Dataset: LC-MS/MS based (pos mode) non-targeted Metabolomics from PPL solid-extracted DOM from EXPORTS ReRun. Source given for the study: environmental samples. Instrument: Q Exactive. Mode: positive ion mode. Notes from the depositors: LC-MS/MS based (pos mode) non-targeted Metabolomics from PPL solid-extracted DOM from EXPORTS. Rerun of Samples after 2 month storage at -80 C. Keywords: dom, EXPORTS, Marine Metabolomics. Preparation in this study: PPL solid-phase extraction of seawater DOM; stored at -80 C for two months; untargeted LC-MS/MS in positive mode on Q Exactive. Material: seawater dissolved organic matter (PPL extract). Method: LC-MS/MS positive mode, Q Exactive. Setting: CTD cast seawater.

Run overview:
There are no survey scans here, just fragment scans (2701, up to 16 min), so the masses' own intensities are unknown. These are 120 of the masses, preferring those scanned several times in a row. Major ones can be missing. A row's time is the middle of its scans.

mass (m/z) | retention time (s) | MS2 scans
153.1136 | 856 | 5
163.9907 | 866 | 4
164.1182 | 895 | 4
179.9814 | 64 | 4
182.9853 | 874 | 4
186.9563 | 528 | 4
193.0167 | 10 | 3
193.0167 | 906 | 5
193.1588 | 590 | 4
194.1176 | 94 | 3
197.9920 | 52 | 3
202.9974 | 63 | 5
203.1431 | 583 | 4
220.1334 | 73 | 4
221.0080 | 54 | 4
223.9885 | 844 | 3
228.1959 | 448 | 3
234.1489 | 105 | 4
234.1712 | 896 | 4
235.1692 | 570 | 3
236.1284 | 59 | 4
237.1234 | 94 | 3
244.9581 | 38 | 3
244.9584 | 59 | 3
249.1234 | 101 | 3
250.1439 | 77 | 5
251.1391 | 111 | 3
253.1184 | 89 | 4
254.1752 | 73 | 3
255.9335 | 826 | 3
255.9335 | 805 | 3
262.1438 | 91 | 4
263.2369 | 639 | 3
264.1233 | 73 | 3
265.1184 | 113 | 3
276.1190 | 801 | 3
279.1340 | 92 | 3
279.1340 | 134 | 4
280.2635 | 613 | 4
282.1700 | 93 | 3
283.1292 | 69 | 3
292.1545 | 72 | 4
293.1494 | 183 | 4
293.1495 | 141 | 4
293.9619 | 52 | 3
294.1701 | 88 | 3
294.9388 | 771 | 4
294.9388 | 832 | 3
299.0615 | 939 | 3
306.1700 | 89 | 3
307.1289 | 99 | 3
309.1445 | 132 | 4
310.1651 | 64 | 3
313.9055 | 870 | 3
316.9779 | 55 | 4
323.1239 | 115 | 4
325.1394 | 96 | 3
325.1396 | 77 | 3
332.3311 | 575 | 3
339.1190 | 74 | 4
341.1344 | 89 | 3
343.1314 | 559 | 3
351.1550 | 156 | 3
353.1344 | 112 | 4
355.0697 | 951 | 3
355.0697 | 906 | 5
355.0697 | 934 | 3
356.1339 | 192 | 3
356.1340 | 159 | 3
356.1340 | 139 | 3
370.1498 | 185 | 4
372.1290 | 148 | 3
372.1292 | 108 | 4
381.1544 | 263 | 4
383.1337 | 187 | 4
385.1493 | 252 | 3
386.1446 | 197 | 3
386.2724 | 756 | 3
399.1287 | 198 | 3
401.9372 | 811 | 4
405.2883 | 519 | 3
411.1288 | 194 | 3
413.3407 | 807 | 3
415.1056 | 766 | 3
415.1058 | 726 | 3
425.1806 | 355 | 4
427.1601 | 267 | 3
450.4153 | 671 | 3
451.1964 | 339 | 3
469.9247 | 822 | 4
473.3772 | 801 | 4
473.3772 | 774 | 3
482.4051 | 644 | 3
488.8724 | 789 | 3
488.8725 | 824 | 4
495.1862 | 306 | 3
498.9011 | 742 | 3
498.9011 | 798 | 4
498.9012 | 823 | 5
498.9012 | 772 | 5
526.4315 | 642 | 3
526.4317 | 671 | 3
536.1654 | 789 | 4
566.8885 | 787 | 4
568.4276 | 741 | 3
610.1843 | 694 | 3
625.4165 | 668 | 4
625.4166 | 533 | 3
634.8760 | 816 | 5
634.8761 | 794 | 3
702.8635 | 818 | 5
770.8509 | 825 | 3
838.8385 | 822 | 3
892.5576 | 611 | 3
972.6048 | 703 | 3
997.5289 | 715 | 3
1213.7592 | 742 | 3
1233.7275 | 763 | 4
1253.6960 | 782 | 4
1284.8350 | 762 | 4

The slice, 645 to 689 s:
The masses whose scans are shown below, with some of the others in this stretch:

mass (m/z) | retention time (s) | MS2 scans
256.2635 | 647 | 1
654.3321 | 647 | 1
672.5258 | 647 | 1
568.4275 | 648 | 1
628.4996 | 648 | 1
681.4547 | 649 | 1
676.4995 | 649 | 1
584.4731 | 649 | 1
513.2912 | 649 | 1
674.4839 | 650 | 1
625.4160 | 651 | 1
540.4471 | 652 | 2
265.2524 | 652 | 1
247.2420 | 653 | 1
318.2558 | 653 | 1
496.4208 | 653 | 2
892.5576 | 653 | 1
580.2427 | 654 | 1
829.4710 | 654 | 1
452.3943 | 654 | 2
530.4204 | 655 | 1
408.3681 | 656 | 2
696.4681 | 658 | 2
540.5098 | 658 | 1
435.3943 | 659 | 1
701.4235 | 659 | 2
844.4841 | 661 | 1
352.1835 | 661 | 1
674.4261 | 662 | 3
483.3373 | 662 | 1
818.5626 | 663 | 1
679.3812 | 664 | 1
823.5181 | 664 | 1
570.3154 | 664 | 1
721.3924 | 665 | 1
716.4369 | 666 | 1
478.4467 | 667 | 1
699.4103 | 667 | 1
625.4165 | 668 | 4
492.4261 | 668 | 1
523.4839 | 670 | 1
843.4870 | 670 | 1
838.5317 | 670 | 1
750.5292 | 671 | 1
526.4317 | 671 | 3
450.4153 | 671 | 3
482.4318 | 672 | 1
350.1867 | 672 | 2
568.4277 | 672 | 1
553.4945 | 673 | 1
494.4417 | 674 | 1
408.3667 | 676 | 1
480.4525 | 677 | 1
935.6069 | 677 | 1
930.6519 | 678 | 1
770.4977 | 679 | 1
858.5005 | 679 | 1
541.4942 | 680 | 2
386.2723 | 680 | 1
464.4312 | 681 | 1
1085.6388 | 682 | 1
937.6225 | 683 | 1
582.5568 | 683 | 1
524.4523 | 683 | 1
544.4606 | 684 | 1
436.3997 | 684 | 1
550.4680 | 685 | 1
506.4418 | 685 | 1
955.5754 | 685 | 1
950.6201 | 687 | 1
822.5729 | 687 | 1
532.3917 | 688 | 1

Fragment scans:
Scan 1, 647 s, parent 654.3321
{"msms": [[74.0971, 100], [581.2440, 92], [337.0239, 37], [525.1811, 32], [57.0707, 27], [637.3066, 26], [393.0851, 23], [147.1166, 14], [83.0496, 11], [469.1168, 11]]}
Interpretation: Best ion formula, uncertain: C33H54NO8P2+. A better scan would help confirm this. Confidence 0.76.
Peaks:
  m/z 57.0707 C4H9+
  m/z 83.0496 C5H7O+
  m/z 147.1166 C11H15+
  m/z 337.0239 C11H15O8P2+
  m/z 525.1811 C25H35O8P2+
  m/z 581.2440 C29H43O8P2+ (loss of C4H11N)
  m/z 637.3066 C33H51O8P2+ (loss of NH3)

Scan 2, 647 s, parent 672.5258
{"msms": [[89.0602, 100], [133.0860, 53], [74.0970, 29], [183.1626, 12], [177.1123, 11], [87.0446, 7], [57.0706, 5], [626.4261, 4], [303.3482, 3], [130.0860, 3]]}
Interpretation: Best ion formula, uncertain: C34H74NO11+. Confidence 0.87. Class: Organooxygen compounds.
Peaks:
  m/z 57.0706 C4H9+
  m/z 87.0446 C4H7O2+
  m/z 89.0602 C4H9O2+
  m/z 133.0860 C6H13O3+
  m/z 177.1123 C8H17O4+

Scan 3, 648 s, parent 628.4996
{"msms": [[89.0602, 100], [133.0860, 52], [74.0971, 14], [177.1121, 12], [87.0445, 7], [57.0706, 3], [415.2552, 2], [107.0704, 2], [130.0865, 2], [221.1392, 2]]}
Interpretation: Tentatively CCCCCCCCCCCCCCOCCOCCOCCOCCOCCOCCOCCOCCOCCO or a related isomer (C32H66O10, [M+NH4]+). Confidence 0.65. Class: Organooxygen compounds.
Peaks:
  m/z 87.0445 C4H7O2+
  m/z 89.0602 C4H9O2+
  m/z 133.0860 C6H13O3+
  m/z 177.1121 C8H17O4+

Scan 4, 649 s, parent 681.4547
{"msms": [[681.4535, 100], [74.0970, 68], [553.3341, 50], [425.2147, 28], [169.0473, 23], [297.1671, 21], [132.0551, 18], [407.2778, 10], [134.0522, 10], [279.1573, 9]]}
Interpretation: The ion is C36H66NaO10+. This ion alone may not settle the call.

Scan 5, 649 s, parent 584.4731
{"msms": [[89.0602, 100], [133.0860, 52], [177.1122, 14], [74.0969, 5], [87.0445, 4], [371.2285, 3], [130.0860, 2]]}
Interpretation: Tentatively CCCCCCCCCCCCCCOCCOCCOCCOCCOCCOCCOCCOCCO or a related isomer (C30H62O9, [M+NH4]+). Confidence 0.60. Class: Organooxygen compounds.
Peaks:
  m/z 89.0602 C4H9O2+
  m/z 133.0860 C6H13O3+
  m/z 177.1122 C8H17O4+

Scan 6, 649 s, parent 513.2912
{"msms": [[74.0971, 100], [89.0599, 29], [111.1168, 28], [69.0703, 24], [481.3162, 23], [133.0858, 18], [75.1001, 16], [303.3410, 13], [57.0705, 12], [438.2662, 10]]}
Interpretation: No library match. No confident formula. By mass alone: 111.1168 C8H15+, 89.0599 C4H9O2+, 74.0971 C4H12N+, 69.0703 C5H9+, 57.0705 C4H9+.

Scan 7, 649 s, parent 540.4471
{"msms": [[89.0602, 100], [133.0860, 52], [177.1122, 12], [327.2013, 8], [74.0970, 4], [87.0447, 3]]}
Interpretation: Tentatively CCCCCCCCCCCCCCOCCOCCOCCOCCOCCOCCOCCO or a related isomer (C28H58O8, [M+NH4]+). Confidence 0.60. Class: Organooxygen compounds.

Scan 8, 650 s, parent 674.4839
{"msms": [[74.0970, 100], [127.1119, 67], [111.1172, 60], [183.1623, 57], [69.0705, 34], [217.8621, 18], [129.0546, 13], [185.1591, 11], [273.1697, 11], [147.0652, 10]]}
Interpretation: Best ion formula, uncertain: C36H68NO10+. This spectrum alone may not be enough to confirm it. Confidence 0.77.
Peaks:
  m/z 69.0705 C5H9+
  m/z 111.1172 C8H15+
  m/z 127.1119 C8H15O+
  m/z 129.0546 C6H9O3+
  m/z 147.0652 C6H11O4+
  m/z 273.1697 C14H25O5+

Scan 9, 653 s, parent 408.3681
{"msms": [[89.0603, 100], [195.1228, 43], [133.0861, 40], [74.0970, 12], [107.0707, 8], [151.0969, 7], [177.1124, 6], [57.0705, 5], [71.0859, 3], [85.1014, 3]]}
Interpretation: Tentatively 2-[2-[2-(2-tetradecoxyethoxy)ethoxy]ethoxy]ethanol, CCCCCCCCCCCCCCOCCOCCOCCOCCO or a related isomer (C22H46O5, [M+NH4]+). Confidence 0.65. Class: Organooxygen compounds.
Peaks:
  m/z 57.0705 C4H9+
  m/z 107.0707 C4H11O3+
  m/z 151.0969 C6H15O4+
  m/z 195.1228 C8H19O5+

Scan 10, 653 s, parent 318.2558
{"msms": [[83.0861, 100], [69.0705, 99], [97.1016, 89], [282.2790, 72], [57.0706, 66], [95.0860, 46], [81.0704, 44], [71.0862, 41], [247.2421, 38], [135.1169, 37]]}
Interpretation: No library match. No confident formula. Losses from the precursor: HCl to 282.2790. By mass alone: 135.1169 C10H15+, 97.1016 C7H13+, 95.0860 C7H11+, 83.0861 C6H11+, 81.0704 C6H9+, 71.0862 C5H11+, 69.0705 C5H9+.

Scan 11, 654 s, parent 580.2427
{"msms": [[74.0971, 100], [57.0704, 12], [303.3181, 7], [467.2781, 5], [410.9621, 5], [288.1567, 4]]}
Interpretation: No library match. No confident formula. By mass alone: 74.0971 C4H12N+, 57.0704 C4H9+.

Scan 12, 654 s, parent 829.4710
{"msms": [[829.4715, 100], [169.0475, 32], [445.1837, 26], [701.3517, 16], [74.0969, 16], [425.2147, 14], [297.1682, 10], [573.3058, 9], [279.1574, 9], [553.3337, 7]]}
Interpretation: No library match. No confident formula. By mass alone: 74.0969 C4H12N+.

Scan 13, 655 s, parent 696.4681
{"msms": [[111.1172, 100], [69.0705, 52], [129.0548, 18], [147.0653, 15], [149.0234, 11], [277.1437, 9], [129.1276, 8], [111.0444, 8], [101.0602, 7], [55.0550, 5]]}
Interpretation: Best ion formula, uncertain: C38H66NO10+. Confidence 0.51.
Peaks:
  m/z 55.0550 C4H7+
  m/z 69.0705 C5H9+
  m/z 101.0602 C5H9O2+
  m/z 111.0444 C6H7O2+
  m/z 111.1172 C8H15+
  m/z 129.0548 C6H9O3+
  m/z 129.1276 C8H17O+
  m/z 147.0653 C6H11O4+
  m/z 149.0234 C8H5O3+
  m/z 277.1437 C16H21O4+

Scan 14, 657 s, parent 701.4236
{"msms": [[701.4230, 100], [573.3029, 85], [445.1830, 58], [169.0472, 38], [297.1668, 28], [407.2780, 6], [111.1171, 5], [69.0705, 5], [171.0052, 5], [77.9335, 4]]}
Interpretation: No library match. No confident formula. By mass alone: 111.1171 C8H15+, 69.0705 C5H9+.

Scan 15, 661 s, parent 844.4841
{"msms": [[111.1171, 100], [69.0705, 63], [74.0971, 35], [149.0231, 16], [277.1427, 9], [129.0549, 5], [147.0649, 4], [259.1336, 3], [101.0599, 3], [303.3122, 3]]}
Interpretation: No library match. No confident formula. By mass alone: 111.1171 C8H15+, 74.0971 C4H12N+, 69.0705 C5H9+.

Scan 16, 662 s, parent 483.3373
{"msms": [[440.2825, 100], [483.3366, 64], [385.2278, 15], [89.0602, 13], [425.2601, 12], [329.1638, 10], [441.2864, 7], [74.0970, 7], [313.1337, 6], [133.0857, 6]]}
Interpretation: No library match. Candidate ion formulas, none certain: C33H43N2O+, score 0.22. By mass alone: 89.0602 C4H9O2+, 74.0970 C4H12N+.

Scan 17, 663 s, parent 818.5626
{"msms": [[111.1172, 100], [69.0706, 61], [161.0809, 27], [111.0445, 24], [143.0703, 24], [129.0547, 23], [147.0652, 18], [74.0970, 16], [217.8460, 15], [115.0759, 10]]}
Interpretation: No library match. No confident formula. By mass alone: 143.0703 C7H11O3+, 129.0547 C6H9O3+, 115.0759 C6H11O2+, 111.1172 C8H15+, 111.0445 C6H7O2+, 74.0970 C4H12N+, 69.0706 C5H9+.

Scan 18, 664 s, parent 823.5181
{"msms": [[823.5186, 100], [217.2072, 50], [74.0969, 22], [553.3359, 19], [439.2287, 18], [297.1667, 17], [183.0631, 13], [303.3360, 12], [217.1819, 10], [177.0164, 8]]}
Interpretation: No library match. No confident formula. By mass alone: 74.0969 C4H12N+.

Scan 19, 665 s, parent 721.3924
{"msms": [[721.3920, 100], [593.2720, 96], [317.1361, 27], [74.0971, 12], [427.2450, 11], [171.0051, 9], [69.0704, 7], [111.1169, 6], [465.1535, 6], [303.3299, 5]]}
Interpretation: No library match. No confident formula. By mass alone: 111.1169 C8H15+, 74.0971 C4H12N+, 69.0704 C5H9+.

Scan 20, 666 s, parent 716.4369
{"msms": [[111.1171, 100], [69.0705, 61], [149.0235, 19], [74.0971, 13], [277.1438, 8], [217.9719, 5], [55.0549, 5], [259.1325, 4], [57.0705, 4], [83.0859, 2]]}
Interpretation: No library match. No confident formula. By mass alone: 149.0235 C8H5O3+, 111.1171 C8H15+, 74.0971 C4H12N+, 69.0705 C5H9+.

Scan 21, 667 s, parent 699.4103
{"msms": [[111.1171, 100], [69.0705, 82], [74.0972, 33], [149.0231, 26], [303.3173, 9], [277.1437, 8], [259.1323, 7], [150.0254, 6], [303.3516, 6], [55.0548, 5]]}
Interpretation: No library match. No confident formula. By mass alone: 111.1171 C8H15+, 69.0705 C5H9+, 55.0548 C4H7+.

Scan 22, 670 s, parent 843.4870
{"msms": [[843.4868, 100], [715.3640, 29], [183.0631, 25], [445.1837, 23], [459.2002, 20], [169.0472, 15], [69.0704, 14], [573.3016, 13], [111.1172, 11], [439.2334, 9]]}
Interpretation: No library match. No confident formula. By mass alone: 111.1172 C8H15+, 69.0704 C5H9+.

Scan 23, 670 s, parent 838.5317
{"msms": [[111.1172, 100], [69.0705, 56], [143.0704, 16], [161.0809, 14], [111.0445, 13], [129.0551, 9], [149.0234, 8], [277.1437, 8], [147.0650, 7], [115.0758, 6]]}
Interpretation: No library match. No confident formula. By mass alone: 149.0234 C8H5O3+, 143.0704 C7H11O3+, 129.0551 C6H9O3+, 115.0758 C6H11O2+, 111.1172 C8H15+, 111.0445 C6H7O2+, 69.0705 C5H9+.

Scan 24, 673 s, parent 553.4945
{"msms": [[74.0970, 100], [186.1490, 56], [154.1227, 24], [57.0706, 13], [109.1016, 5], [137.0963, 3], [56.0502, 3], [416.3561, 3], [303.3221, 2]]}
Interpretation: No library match. Candidate ion formulas, none certain: C33H65N2O4+, score 0.79. If right, neutral C33H64N2O4, [M+H]+. Under C33H65N2O4+: peaks explained: 186.1490 C10H20NO2+, 154.1227 C9H16NO+, 109.1016 C8H13+, 74.0970 C4H12N+, 57.0706 C4H9+.

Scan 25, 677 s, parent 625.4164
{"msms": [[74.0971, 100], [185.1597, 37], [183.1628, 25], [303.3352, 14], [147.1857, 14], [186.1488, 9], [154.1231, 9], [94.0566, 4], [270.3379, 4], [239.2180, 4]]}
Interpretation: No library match. No confident formula. By mass alone: 154.1231 C9H16NO+, 74.0971 C4H12N+.

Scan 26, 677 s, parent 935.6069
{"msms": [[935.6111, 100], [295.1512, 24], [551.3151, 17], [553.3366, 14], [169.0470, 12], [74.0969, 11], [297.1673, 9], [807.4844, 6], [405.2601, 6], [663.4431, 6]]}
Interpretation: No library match. No confident formula. By mass alone: 74.0969 C4H12N+.

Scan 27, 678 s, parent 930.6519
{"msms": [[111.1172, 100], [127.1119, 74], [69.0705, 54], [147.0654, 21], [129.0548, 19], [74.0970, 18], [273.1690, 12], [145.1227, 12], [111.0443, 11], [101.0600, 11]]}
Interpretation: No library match. No confident formula. By mass alone: 147.0654 C6H11O4+, 145.1227 C8H17O2+, 129.0548 C6H9O3+, 127.1119 C8H15O+, 111.1172 C8H15+, 111.0443 C6H7O2+, 101.0600 C5H9O2+, 74.0970 C4H12N+, 69.0705 C5H9+.

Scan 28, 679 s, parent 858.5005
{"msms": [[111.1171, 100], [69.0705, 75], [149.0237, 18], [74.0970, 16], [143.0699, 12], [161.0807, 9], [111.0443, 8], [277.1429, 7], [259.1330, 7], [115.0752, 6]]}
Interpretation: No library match. No confident formula. By mass alone: 115.0752 C6H11O2+, 111.1171 C8H15+, 111.0443 C6H7O2+, 74.0970 C4H12N+, 69.0705 C5H9+.

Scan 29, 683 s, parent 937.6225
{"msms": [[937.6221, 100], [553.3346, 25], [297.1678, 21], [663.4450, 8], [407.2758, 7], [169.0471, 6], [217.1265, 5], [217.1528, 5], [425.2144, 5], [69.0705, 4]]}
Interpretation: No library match. No confident formula. By mass alone: 69.0705 C5H9+.

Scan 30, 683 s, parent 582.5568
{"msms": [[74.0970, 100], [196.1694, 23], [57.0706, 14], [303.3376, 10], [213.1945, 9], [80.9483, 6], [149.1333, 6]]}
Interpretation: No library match. No confident formula. By mass alone: 149.1333 C11H17+, 74.0970 C4H12N+.

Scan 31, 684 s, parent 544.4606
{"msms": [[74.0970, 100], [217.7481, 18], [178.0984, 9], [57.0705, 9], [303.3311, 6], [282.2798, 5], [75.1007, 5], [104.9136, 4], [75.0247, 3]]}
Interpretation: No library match. No confident formula. By mass alone: 74.0970 C4H12N+, 57.0705 C4H9+.

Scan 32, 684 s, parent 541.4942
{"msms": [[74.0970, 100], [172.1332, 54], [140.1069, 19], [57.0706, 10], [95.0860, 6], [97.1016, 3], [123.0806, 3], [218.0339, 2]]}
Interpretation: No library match. No confident formula. By mass alone: 140.1069 C8H14NO+, 95.0860 C7H11+, 74.0970 C4H12N+.

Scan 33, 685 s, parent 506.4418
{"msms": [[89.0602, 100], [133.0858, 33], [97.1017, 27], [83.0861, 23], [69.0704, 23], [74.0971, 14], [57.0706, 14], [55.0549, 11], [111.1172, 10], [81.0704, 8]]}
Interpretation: Tentatively CCCCCCCCC=CCCCCCCCCOCCOCCOCCOCCOCCO or a related isomer (C28H56O6, [M+NH4]+). Confidence 0.60. Class: Organooxygen compounds.
Peaks:
  m/z 55.0549 C4H7+
  m/z 57.0706 C4H9+
  m/z 69.0704 C5H9+
  m/z 81.0704 C6H9+
  m/z 83.0861 C6H11+
  m/z 97.1017 C7H13+
  m/z 111.1172 C8H15+

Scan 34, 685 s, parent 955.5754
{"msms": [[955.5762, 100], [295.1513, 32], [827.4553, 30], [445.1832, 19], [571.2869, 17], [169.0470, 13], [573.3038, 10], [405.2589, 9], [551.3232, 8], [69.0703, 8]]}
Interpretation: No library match. No confident formula. By mass alone: 69.0703 C5H9+.

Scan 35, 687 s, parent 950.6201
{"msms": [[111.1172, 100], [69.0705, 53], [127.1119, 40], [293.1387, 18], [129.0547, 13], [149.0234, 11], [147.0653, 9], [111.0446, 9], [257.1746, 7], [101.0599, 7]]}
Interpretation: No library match. No confident formula. By mass alone: 149.0234 C8H5O3+, 147.0653 C6H11O4+, 129.0547 C6H9O3+, 127.1119 C8H15O+, 111.1172 C8H15+, 111.0446 C6H7O2+, 101.0599 C5H9O2+, 69.0705 C5H9+.

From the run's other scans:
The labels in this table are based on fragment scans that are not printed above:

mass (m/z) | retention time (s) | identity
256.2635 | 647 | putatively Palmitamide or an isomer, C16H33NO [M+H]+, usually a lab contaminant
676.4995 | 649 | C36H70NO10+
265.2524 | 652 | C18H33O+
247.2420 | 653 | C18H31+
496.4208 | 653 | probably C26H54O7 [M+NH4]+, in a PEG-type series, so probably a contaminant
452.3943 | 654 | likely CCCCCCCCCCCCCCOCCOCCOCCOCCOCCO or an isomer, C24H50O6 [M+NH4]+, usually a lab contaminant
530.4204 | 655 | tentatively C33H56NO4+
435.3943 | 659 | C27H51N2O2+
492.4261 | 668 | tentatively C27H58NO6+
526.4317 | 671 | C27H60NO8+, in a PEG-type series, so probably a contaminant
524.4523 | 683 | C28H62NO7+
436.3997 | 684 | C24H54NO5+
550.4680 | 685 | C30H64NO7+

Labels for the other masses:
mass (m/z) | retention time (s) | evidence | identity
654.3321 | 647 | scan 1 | tentatively C33H54NO8P2+
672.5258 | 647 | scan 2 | tentatively C34H74NO11+, in a PEG-type series, so probably a contaminant
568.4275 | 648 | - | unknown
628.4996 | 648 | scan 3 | tentatively CCCCCCCCCCCCCCOCCOCCOCCOCCOCCOCCOCCOCCOCCO or an isomer, C32H66O10 [M+NH4]+, usually a lab contaminant
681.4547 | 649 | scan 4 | probably C36H66NaO10+
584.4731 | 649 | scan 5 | tentatively CCCCCCCCCCCCCCOCCOCCOCCOCCOCCOCCOCCOCCO or an isomer, C30H62O9 [M+NH4]+, usually a lab contaminant
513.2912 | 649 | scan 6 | unknown
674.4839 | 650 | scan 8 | tentatively C36H68NO10+
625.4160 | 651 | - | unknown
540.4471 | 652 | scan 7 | tentatively CCCCCCCCCCCCCCOCCOCCOCCOCCOCCOCCOCCO or an isomer, C28H58O8 [M+NH4]+, usually a lab contaminant
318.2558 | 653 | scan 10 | unknown
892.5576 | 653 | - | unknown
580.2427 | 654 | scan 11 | unknown
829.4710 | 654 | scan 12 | unknown
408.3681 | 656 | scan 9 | tentatively 2-[2-[2-(2-tetradecoxyethoxy)ethoxy]ethoxy]ethanol or an isomer, C22H46O5 [M+NH4]+, usually a lab contaminant
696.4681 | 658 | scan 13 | tentatively C38H66NO10+
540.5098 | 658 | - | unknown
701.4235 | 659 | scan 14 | unknown
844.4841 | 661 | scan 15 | unknown
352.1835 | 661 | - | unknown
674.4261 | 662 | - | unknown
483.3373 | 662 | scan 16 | unknown
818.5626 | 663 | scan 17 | unknown
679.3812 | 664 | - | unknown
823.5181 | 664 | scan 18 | unknown
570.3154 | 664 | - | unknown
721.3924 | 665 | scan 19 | unknown
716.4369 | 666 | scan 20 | unknown
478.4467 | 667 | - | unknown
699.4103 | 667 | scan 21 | unknown
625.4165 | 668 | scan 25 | unknown
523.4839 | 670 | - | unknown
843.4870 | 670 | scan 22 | unknown
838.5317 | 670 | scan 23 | unknown
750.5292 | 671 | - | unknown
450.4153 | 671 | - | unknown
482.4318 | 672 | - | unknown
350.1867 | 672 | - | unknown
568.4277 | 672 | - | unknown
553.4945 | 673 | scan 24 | unknown
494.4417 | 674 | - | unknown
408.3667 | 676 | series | likely a PEG-type polymer or detergent, in a series 44.026 Da apart in neutral mass
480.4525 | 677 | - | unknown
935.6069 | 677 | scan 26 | unknown
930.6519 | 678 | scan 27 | unknown
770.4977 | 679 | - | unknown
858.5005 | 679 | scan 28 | unknown
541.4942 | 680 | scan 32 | unknown
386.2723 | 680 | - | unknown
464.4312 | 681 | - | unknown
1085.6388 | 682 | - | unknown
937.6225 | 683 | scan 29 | unknown
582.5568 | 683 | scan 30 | unknown
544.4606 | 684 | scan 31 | unknown
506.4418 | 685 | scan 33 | tentatively CCCCCCCCC=CCCCCCCCCOCCOCCOCCOCCOCCO or an isomer, C28H56O6 [M+NH4]+, usually a lab contaminant
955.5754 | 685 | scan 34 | unknown
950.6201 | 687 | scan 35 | unknown
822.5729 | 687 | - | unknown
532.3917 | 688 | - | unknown